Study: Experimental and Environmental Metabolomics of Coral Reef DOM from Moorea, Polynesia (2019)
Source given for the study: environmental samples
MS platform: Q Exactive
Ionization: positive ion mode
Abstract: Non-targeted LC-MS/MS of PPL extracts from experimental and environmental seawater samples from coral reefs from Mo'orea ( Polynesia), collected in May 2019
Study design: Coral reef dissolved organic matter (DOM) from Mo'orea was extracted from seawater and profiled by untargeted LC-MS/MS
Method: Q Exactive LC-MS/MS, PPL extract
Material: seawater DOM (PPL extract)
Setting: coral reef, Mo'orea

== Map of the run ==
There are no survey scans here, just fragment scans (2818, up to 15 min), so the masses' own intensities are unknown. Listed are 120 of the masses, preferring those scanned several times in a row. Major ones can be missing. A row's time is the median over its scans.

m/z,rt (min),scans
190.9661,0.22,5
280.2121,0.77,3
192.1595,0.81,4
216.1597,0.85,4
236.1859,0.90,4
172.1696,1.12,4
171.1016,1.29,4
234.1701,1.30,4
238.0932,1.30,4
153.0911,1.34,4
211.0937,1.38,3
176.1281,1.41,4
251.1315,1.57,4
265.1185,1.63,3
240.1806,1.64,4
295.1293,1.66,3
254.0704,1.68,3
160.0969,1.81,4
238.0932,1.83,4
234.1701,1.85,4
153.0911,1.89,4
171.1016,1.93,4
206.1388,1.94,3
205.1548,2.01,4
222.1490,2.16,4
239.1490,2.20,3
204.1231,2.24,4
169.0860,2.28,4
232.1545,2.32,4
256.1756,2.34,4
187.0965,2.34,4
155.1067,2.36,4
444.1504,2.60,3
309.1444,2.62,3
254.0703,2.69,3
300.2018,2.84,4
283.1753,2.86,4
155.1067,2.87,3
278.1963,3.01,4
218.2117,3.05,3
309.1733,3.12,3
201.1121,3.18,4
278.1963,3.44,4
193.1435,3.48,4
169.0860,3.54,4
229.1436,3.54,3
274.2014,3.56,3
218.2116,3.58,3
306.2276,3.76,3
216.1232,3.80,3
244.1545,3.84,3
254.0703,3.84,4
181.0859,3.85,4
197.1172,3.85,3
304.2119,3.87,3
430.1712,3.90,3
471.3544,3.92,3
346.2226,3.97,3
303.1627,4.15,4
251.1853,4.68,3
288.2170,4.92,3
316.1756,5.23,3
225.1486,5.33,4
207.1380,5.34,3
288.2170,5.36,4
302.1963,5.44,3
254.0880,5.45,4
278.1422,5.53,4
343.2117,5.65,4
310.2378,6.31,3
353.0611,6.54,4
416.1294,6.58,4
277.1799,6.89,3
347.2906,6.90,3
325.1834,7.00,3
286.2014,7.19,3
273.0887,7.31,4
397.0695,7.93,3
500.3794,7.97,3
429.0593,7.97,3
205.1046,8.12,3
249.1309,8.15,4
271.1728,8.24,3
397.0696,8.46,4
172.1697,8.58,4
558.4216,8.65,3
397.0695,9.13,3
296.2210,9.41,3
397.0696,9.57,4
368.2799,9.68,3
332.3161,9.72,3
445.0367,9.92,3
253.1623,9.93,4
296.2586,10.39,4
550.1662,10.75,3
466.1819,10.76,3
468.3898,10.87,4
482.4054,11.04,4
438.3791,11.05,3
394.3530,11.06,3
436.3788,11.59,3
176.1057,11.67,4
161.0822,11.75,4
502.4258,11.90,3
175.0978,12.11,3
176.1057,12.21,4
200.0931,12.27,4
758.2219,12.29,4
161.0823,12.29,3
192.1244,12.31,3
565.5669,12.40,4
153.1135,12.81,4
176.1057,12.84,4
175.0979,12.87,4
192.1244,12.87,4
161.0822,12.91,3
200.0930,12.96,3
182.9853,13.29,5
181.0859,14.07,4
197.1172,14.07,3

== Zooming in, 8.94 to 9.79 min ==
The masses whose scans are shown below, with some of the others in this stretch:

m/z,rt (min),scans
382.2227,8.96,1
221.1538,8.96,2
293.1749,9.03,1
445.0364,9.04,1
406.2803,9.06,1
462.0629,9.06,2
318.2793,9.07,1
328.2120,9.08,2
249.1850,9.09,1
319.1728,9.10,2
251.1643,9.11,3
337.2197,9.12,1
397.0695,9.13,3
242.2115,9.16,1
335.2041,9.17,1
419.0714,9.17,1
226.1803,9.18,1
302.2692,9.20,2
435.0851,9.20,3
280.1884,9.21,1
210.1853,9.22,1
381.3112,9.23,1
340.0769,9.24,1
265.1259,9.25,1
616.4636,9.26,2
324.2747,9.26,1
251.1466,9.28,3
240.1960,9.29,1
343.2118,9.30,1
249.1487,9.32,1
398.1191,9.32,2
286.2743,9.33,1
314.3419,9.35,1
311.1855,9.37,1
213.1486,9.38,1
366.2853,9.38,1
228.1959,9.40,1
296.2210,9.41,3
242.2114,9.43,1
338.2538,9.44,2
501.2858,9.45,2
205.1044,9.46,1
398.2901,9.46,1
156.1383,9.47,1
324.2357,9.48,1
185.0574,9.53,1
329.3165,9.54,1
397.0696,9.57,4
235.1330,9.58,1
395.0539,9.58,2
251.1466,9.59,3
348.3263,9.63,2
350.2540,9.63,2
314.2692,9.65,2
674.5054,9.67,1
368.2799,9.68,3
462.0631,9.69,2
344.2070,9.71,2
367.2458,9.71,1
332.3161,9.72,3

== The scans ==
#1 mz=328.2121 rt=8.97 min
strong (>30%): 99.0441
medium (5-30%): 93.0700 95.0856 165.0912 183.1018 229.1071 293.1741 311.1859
Likely formula C17H26O5 ([M+NH4]+, ion C17H30NO5+). Estimated probability 0.94.
Fragment ions: 93.0700 = C7H9+; 95.0856 = C7H11+; 99.0441 = C5H7O2+; 165.0912 = C10H13O2+; 183.1018 = C10H15O3+; 229.1071 = C11H17O5+ loss of C6H13N; 293.1741 = C17H25O4+ loss of H2O + NH3; 311.1859 = C17H27O5+ loss of NH3

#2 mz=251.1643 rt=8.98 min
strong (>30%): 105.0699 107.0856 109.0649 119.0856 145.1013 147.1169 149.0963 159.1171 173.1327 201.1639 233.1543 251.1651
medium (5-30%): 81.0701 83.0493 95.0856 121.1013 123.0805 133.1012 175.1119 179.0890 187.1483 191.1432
The ion is C15H23O3+. Estimated probability 1.00.
Fragment ions: 81.0701 = C6H9+; 83.0493 = C5H7O+; 95.0856 = C7H11+; 105.0699 = C8H9+; 107.0856 = C8H11+; 109.0649 = C7H9O+; 119.0856 = C9H11+; 133.1012 = C10H13+; 145.1013 = C11H13+; 147.1169 = C11H15+; 149.0963 = C10H13O+; 159.1171 = C12H15+ loss of C3H8O3; 173.1327 = C13H17+ loss of C2H6O3; 175.1119 = C12H15O+ loss of C3H8O2; 187.1483 = C14H19+ loss of CH2O2 + H2O; 191.1432 = C13H19O+ loss of C2H4O2; 233.1543 = C15H21O2+ loss of H2O; 251.1651 = precursor

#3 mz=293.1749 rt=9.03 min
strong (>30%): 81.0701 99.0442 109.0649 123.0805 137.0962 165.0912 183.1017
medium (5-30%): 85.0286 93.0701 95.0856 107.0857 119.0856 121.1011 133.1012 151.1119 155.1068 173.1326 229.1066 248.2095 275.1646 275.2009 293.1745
The ion is C17H25O4+. Estimated probability 0.98.
Fragment ions: 81.0701 = C6H9+; 85.0286 = C4H5O2+; 93.0701 = C7H9+; 95.0856 = C7H11+; 99.0442 = C5H7O2+; 107.0857 = C8H11+; 109.0649 = C7H9O+; 119.0856 = C9H11+; 133.1012 = C10H13+; 137.0962 = C9H13O+; 151.1119 = C10H15O+; 155.1068 = C9H15O2+; 165.0912 = C10H13O2+; 173.1326 = C13H17+; 183.1017 = C10H15O3+; 275.1646 = C17H23O3+ loss of H2O; 293.1745 = precursor

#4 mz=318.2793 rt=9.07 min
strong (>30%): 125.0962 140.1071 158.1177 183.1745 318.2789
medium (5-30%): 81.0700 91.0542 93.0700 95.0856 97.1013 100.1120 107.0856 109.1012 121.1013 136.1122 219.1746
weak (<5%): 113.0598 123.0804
The ion is C21H36NO+. A better scan would help confirm this. Estimated probability 0.92.
Fragment ions: 81.0700 = C6H9+; 91.0542 = C7H7+; 93.0700 = C7H9+; 95.0856 = C7H11+; 97.1013 = C7H13+; 100.1120 = C6H14N+; 107.0856 = C8H11+; 109.1012 = C8H13+; 125.0962 = C8H13O+; 136.1122 = C9H14N+; 140.1071 = C8H14NO+; 183.1745 = C12H23O+; 219.1746 = C15H23O+ loss of C6H13N; 318.2789 = precursor

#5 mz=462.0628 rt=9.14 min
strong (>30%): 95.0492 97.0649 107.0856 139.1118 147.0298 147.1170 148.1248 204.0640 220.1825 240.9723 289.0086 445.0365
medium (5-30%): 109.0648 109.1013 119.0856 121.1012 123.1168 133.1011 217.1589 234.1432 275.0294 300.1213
Losses from the precursor: NH3 to 445.0365. By mass alone: 147.1170 C11H15+, 139.1118 C9H15O+, 133.1011 C10H13+, 123.1168 C9H15+, 119.0856 C9H11+, 109.1013 C8H13+, 109.0648 C7H9O+, 107.0856 C8H11+, 97.0649 C6H9O+, 95.0492 C6H7O+.

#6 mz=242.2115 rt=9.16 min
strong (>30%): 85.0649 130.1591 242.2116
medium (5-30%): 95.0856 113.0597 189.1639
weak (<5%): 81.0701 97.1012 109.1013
Likely formula C14H27NO2 ([M+H]+, ion C14H28NO2+). Estimated probability 0.90.
Fragment ions: 81.0701 = C6H9+; 85.0649 = C5H9O+; 95.0856 = C7H11+; 97.1012 = C7H13+; 109.1013 = C8H13+; 113.0597 = C6H9O2+; 130.1591 = C8H20N+; 189.1639 = C14H21+ loss of 2 H2O + NH3; 242.2116 = precursor

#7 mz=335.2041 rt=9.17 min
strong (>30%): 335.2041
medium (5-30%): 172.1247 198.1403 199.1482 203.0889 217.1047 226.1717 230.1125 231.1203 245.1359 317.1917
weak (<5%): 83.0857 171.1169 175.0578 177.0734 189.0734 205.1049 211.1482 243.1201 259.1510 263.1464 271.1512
By mass alone: 171.1169 C13H15+, 83.0857 C6H11+. Candidate ion formulas, none certain: C20H31O2S+, score 0.23.

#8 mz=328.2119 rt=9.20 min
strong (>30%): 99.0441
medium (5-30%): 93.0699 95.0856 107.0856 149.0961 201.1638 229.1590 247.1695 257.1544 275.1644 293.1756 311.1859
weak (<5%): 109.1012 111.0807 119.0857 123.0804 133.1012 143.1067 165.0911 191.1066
Likely formula C17H26O5 ([M+NH4]+, ion C17H30NO5+). Estimated probability 0.98.
Fragment ions: 93.0699 = C7H9+; 95.0856 = C7H11+; 99.0441 = C5H7O2+; 107.0856 = C8H11+; 109.1012 = C8H13+; 111.0807 = C7H11O+; 119.0857 = C9H11+; 133.1012 = C10H13+; 143.1067 = C8H15O2+; 149.0961 = C10H13O+; 165.0911 = C10H13O2+; 201.1638 = C15H21+; 229.1590 = C16H21O+; 247.1695 = C16H23O2+; 257.1544 = C17H21O2+; 275.1644 = C17H23O3+ loss of 2 H2O + NH3; 293.1756 = C17H25O4+ loss of H2O + NH3; 311.1859 = C17H27O5+ loss of NH3

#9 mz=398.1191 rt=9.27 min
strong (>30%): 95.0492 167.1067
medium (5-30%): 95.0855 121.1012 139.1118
By mass alone: 167.1067 C10H15O2+, 139.1118 C9H15O+, 95.0855 C7H11+, 95.0492 C6H7O+. Candidate ion formulas, none certain: C16H20N3O9+, score 0.38; C12H26NNaO10P+, score 0.10.

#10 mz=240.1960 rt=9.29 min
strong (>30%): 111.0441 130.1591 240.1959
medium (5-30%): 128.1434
Likely formula C14H25NO2 ([M+H]+, ion C14H26NO2+). Estimated probability 0.92.
Fragment ions: 111.0441 = C6H7O2+; 128.1434 = C8H18N+; 130.1591 = C8H20N+; 240.1959 = precursor
Chance of each structure for C14H25NO2 [M+H]+: [5-[(octylamino)methyl]furan-2-yl]methanol, CCCCCCCCNCc1ccc(CO)o1: 0.45; [5-[(dibutylamino)methyl]furan-2-yl]methanol, CCCCN(CCCC)Cc1ccc(CO)o1: 0.24; [5-[[bis(2-methylpropyl)amino]methyl]furan-2-yl]methanol, CC(C)CN(Cc1ccc(CO)o1)CC(C)C: 0.04; other: 0.27

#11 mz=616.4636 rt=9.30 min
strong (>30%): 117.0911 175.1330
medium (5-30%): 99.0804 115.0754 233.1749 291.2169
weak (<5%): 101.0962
PPG (10), CC(O)COC(C)COC(C)COC(C)COC(C)COC(C)COC(C)COC(C)COC(C)COC(C)CO or a close isomer (C30H62O11, [M+NH4]+). Estimated probability 0.95. Class: Organooxygen compounds.
Fragment ions: 99.0804 = C6H11O+; 101.0962 = C6H13O+; 115.0754 = C6H11O2+; 117.0911 = C6H13O2+; 175.1330 = C9H19O3+; 233.1749 = C12H25O4+; 291.2169 = C15H31O5+
Chance of each structure for C30H62O11 [M+NH4]+: PPG (10), CC(O)COC(C)COC(C)COC(C)COC(C)COC(C)COC(C)COC(C)COC(C)COC(C)CO: 0.48; CC(O)COC(C)COC(C)COC(C)COC(C)COCC(C)OCC(C)OCC(C)OCC(C)OCC(C)O: 0.10; other: 0.42

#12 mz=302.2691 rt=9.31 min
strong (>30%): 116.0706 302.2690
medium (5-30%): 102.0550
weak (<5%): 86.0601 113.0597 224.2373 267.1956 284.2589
[M+H]+ of C17H35NO3; probably CCCCCCCCCCCCCNC(C(=O)O)C(C)O or a near isomer. Estimated probability 0.78.
Fragment ions: 86.0601 = C4H8NO+; 102.0550 = C4H8NO2+; 113.0597 = C6H9O2+; 116.0706 = C5H10NO2+; 224.2373 = C15H30N+ loss of C2H6O3; 284.2589 = C17H34NO2+ loss of H2O; 302.2690 = precursor

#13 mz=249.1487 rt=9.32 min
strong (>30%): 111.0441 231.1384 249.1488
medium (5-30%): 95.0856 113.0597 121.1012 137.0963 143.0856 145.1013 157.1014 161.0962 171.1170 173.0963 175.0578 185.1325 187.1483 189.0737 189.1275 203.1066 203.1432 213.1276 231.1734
The ion is C15H21O3+. Estimated probability 1.00.
Fragment ions: 95.0856 = C7H11+; 111.0441 = C6H7O2+; 113.0597 = C6H9O2+; 137.0963 = C9H13O+; 143.0856 = C11H11+; 145.1013 = C11H13+; 157.1014 = C12H13+ loss of C3H8O3; 161.0962 = C11H13O+ loss of C4H8O2; 171.1170 = C13H15+ loss of C2H6O3; 173.0963 = C12H13O+ loss of C3H8O2; 185.1325 = C14H17+ loss of CH2O2 + H2O; 187.1483 = C14H19+ loss of CH2O3; 189.1275 = C13H17O+ loss of C2H4O2; 203.1066 = C13H15O2+ loss of C2H6O; 203.1432 = C14H19O+ loss of CH2O2; 213.1276 = C15H17O+ loss of 2 H2O; 231.1384 = C15H19O2+ loss of H2O; 249.1488 = precursor

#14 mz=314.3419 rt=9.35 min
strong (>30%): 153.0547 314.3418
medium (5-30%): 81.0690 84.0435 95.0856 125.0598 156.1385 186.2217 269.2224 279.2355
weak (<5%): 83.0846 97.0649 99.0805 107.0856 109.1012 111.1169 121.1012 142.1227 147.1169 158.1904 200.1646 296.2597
Ion formula probably C20H44NO+. A better scan would help confirm this.

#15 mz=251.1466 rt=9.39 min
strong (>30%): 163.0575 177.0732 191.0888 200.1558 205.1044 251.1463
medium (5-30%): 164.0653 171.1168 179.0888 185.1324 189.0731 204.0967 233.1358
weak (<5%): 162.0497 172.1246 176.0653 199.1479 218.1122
Ion formula probably C15H23OS+. Estimated probability 0.87.
Fragment ions: 163.0575 = C10H11S+ loss of C5H12O; 164.0653 = C10H12S+•; 171.1168 = C13H15+; 177.0732 = C11H13S+ loss of C4H10O; 179.0888 = C11H15S+ loss of C4H8O; 185.1324 = C14H17+; 189.0731 = C12H13S+; 191.0888 = C12H15S+ loss of C3H8O; 199.1479 = C15H19+; 200.1558 = C15H20+•; 204.0967 = C13H16S+•; 205.1044 = C13H17S+ loss of C2H6O; 233.1358 = C15H21S+ loss of H2O; 251.1463 = precursor

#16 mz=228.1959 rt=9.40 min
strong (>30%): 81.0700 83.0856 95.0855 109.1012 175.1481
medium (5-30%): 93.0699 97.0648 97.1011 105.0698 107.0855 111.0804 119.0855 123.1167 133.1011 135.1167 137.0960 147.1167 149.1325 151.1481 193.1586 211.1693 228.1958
The ion is C13H26NO2+. Estimated probability 1.00. Class: Fatty Acyls.
Fragment ions: 81.0700 = C6H9+; 83.0856 = C6H11+; 93.0699 = C7H9+; 95.0855 = C7H11+; 97.0648 = C6H9O+; 97.1011 = C7H13+; 105.0698 = C8H9+; 107.0855 = C8H11+; 109.1012 = C8H13+; 111.0804 = C7H11O+; 119.0855 = C9H11+; 123.1167 = C9H15+; 133.1011 = C10H13+; 135.1167 = C10H15+; 147.1167 = C11H15+; 149.1325 = C11H17+; 151.1481 = C11H19+ loss of C2H7NO2; 175.1481 = C13H19+ loss of 2 H2O + NH3; 193.1586 = C13H21O+ loss of H2O + NH3; 211.1693 = C13H23O2+ loss of NH3; 228.1958 = precursor

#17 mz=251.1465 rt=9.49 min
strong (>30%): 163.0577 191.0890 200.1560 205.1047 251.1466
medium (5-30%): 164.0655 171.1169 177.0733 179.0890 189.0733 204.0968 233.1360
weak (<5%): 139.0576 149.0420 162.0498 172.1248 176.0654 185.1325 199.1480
Ion formula probably C15H23OS+. Estimated probability 0.87.
Fragment ions: 139.0576 = C8H11S+; 149.0420 = C9H9S+; 163.0577 = C10H11S+ loss of C5H12O; 164.0655 = C10H12S+•; 171.1169 = C13H15+; 177.0733 = C11H13S+ loss of C4H10O; 179.0890 = C11H15S+ loss of C4H8O; 185.1325 = C14H17+; 189.0733 = C12H13S+; 191.0890 = C12H15S+ loss of C3H8O; 199.1480 = C15H19+; 200.1560 = C15H20+•; 204.0968 = C13H16S+•; 205.1047 = C13H17S+ loss of C2H6O; 233.1360 = C15H21S+ loss of H2O; 251.1466 = precursor

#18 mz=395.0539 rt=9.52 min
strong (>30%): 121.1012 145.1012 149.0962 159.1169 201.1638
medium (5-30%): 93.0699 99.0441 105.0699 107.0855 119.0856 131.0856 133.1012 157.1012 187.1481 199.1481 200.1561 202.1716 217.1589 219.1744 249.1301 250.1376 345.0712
By mass alone: 159.1169 C12H15+, 157.1012 C12H13+, 149.0962 C10H13O+, 145.1012 C11H13+, 133.1012 C10H13+, 131.0856 C10H11+, 119.0856 C9H11+, 107.0855 C8H11+, 105.0699 C8H9+, 99.0441 C5H7O2+, 93.0699 C7H9+.

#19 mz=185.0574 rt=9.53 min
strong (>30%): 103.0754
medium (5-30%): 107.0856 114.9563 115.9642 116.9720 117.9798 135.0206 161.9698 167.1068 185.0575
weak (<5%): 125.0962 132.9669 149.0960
The ion is C10H10NaO2+. Another ion of the same compound would help confirm this. Much of the strong signal is not assigned to this ion.

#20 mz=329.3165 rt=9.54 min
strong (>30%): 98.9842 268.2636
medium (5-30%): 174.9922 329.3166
Tentatively N,N-dimethyl-3-(tetradecanoylamino)propan-1-amine oxide, CCCCCCCCCCCCCC(=O)NCCC[N+](C)(C)[O-] or a related isomer (C19H40N2O2, [M+H]+). Estimated probability 0.57. Class: Fatty Acyls.
Fragment ions: 268.2636 = C17H34NO+ loss of C2H7NO; 329.3166 = precursor

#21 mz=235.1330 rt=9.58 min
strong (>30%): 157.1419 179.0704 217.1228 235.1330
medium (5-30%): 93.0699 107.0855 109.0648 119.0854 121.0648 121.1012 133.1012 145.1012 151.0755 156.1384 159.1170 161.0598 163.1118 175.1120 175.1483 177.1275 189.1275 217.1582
The ion is C14H19O3+. Estimated probability 1.00.
Fragment ions: 93.0699 = C7H9+; 107.0855 = C8H11+; 109.0648 = C7H9O+; 119.0854 = C9H11+; 121.0648 = C8H9O+; 133.1012 = C10H13+; 145.1012 = C11H13+ loss of C3H6O3; 151.0755 = C9H11O2+ loss of C5H8O; 159.1170 = C12H15+ loss of C2H4O3; 161.0598 = C10H9O2+ loss of C4H10O; 163.1118 = C11H15O+ loss of C3H4O2; 175.1120 = C12H15O+ loss of C2H4O2; 177.1275 = C12H17O+ loss of C2H2O2; 179.0704 = C10H11O3+ loss of C4H8; 189.1275 = C13H17O+ loss of CH2O2; 217.1228 = C14H17O2+ loss of H2O; 235.1330 = precursor

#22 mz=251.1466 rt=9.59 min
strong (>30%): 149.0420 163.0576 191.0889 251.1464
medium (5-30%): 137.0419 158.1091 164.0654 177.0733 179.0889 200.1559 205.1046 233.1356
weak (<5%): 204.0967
The ion is C15H23OS+. Estimated probability 0.91.
Fragment ions: 137.0419 = C8H9S+; 149.0420 = C9H9S+; 158.1091 = C12H14+•; 163.0576 = C10H11S+ loss of C5H12O; 177.0733 = C11H13S+ loss of C4H10O; 179.0889 = C11H15S+ loss of C4H8O; 191.0889 = C12H15S+ loss of C3H8O; 200.1559 = C15H20+•; 205.1046 = C13H17S+ loss of C2H6O; 233.1356 = C15H21S+ loss of H2O; 251.1464 = precursor

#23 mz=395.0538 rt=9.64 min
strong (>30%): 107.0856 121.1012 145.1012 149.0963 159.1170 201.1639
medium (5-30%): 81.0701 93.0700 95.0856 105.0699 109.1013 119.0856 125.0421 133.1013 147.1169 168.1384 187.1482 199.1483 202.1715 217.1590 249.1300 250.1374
By mass alone: 168.1384 C10H18NO+, 159.1170 C12H15+, 149.0963 C10H13O+, 147.1169 C11H15+, 145.1012 C11H13+, 133.1013 C10H13+, 119.0856 C9H11+, 109.1013 C8H13+, 107.0856 C8H11+, 105.0699 C8H9+, 95.0856 C7H11+, 93.0700 C7H9+, 81.0701 C6H9+.

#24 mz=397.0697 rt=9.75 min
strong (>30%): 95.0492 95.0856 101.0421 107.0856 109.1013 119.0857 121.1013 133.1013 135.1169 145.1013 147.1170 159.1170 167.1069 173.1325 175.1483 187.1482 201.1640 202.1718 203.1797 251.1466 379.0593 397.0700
Losses from the precursor: H2O to 379.0593. By mass alone: 173.1325 C13H17+, 167.1069 C10H15O2+, 159.1170 C12H15+, 147.1170 C11H15+, 145.1013 C11H13+, 135.1169 C10H15+, 133.1013 C10H13+, 119.0857 C9H11+, 109.1013 C8H13+, 107.0856 C8H11+, 95.0856 C7H11+, 95.0492 C6H7O+.

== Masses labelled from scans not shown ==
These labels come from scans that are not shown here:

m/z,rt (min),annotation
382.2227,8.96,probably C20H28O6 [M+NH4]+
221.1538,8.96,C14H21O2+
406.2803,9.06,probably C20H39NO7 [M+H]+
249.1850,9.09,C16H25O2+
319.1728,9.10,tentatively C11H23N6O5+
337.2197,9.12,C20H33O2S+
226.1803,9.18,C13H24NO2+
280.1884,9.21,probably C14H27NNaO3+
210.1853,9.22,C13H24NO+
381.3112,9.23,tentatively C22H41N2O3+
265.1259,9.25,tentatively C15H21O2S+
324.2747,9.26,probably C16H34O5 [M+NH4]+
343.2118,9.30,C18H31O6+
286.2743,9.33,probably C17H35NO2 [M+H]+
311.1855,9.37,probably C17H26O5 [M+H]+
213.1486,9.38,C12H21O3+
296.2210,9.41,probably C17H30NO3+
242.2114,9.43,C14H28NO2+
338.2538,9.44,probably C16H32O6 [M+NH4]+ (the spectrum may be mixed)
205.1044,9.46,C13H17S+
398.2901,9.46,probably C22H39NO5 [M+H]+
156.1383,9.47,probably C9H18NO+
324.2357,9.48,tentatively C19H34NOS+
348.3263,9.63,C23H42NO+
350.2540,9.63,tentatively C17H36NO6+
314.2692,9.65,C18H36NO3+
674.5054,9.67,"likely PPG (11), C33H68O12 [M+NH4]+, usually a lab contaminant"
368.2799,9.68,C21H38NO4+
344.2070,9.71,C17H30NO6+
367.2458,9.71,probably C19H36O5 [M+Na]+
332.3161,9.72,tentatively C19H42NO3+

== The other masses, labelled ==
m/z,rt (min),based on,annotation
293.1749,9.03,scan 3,C17H25O4+
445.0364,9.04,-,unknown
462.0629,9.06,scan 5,unknown
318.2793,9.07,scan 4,probably C21H36NO+
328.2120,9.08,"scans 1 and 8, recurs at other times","probably C17H26O5 [M+NH4]+ (perhaps background, or a peak's tail)"
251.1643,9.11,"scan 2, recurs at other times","C15H23O3+ (perhaps background, or a peak's tail)"
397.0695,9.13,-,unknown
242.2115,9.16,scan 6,probably C14H27NO2 [M+H]+
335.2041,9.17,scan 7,unknown
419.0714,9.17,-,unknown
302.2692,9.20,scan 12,"likely CCCCCCCCCCCCCNC(C(=O)O)C(C)O or an isomer, C17H35NO3 [M+H]+"
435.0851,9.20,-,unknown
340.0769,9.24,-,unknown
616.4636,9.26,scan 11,"PPG (10) or an isomer, C30H62O11 [M+NH4]+, usually a lab contaminant"
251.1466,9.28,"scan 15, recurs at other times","tentatively C15H23OS+ (perhaps background, or a peak's tail)"
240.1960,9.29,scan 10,probably C14H25NO2 [M+H]+
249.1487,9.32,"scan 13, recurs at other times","C15H21O3+ (perhaps background, or a peak's tail)"
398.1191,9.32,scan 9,unknown
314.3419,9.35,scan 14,tentatively C20H44NO+
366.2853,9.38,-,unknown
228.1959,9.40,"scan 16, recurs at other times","C13H26NO2+ (perhaps background, or a peak's tail)"
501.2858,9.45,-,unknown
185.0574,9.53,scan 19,probably C10H10NaO2+ (the spectrum may be mixed)
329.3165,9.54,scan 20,"tentatively N,N-dimethyl-3-(tetradecanoylamino)propan-1-amine oxide or an isomer, C19H40N2O2 [M+H]+, usually a lab contaminant"
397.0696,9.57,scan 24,unknown
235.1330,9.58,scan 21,C14H19O3+
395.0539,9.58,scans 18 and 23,unknown
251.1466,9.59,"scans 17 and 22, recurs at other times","tentatively C15H23OS+ (perhaps background, or a peak's tail)"
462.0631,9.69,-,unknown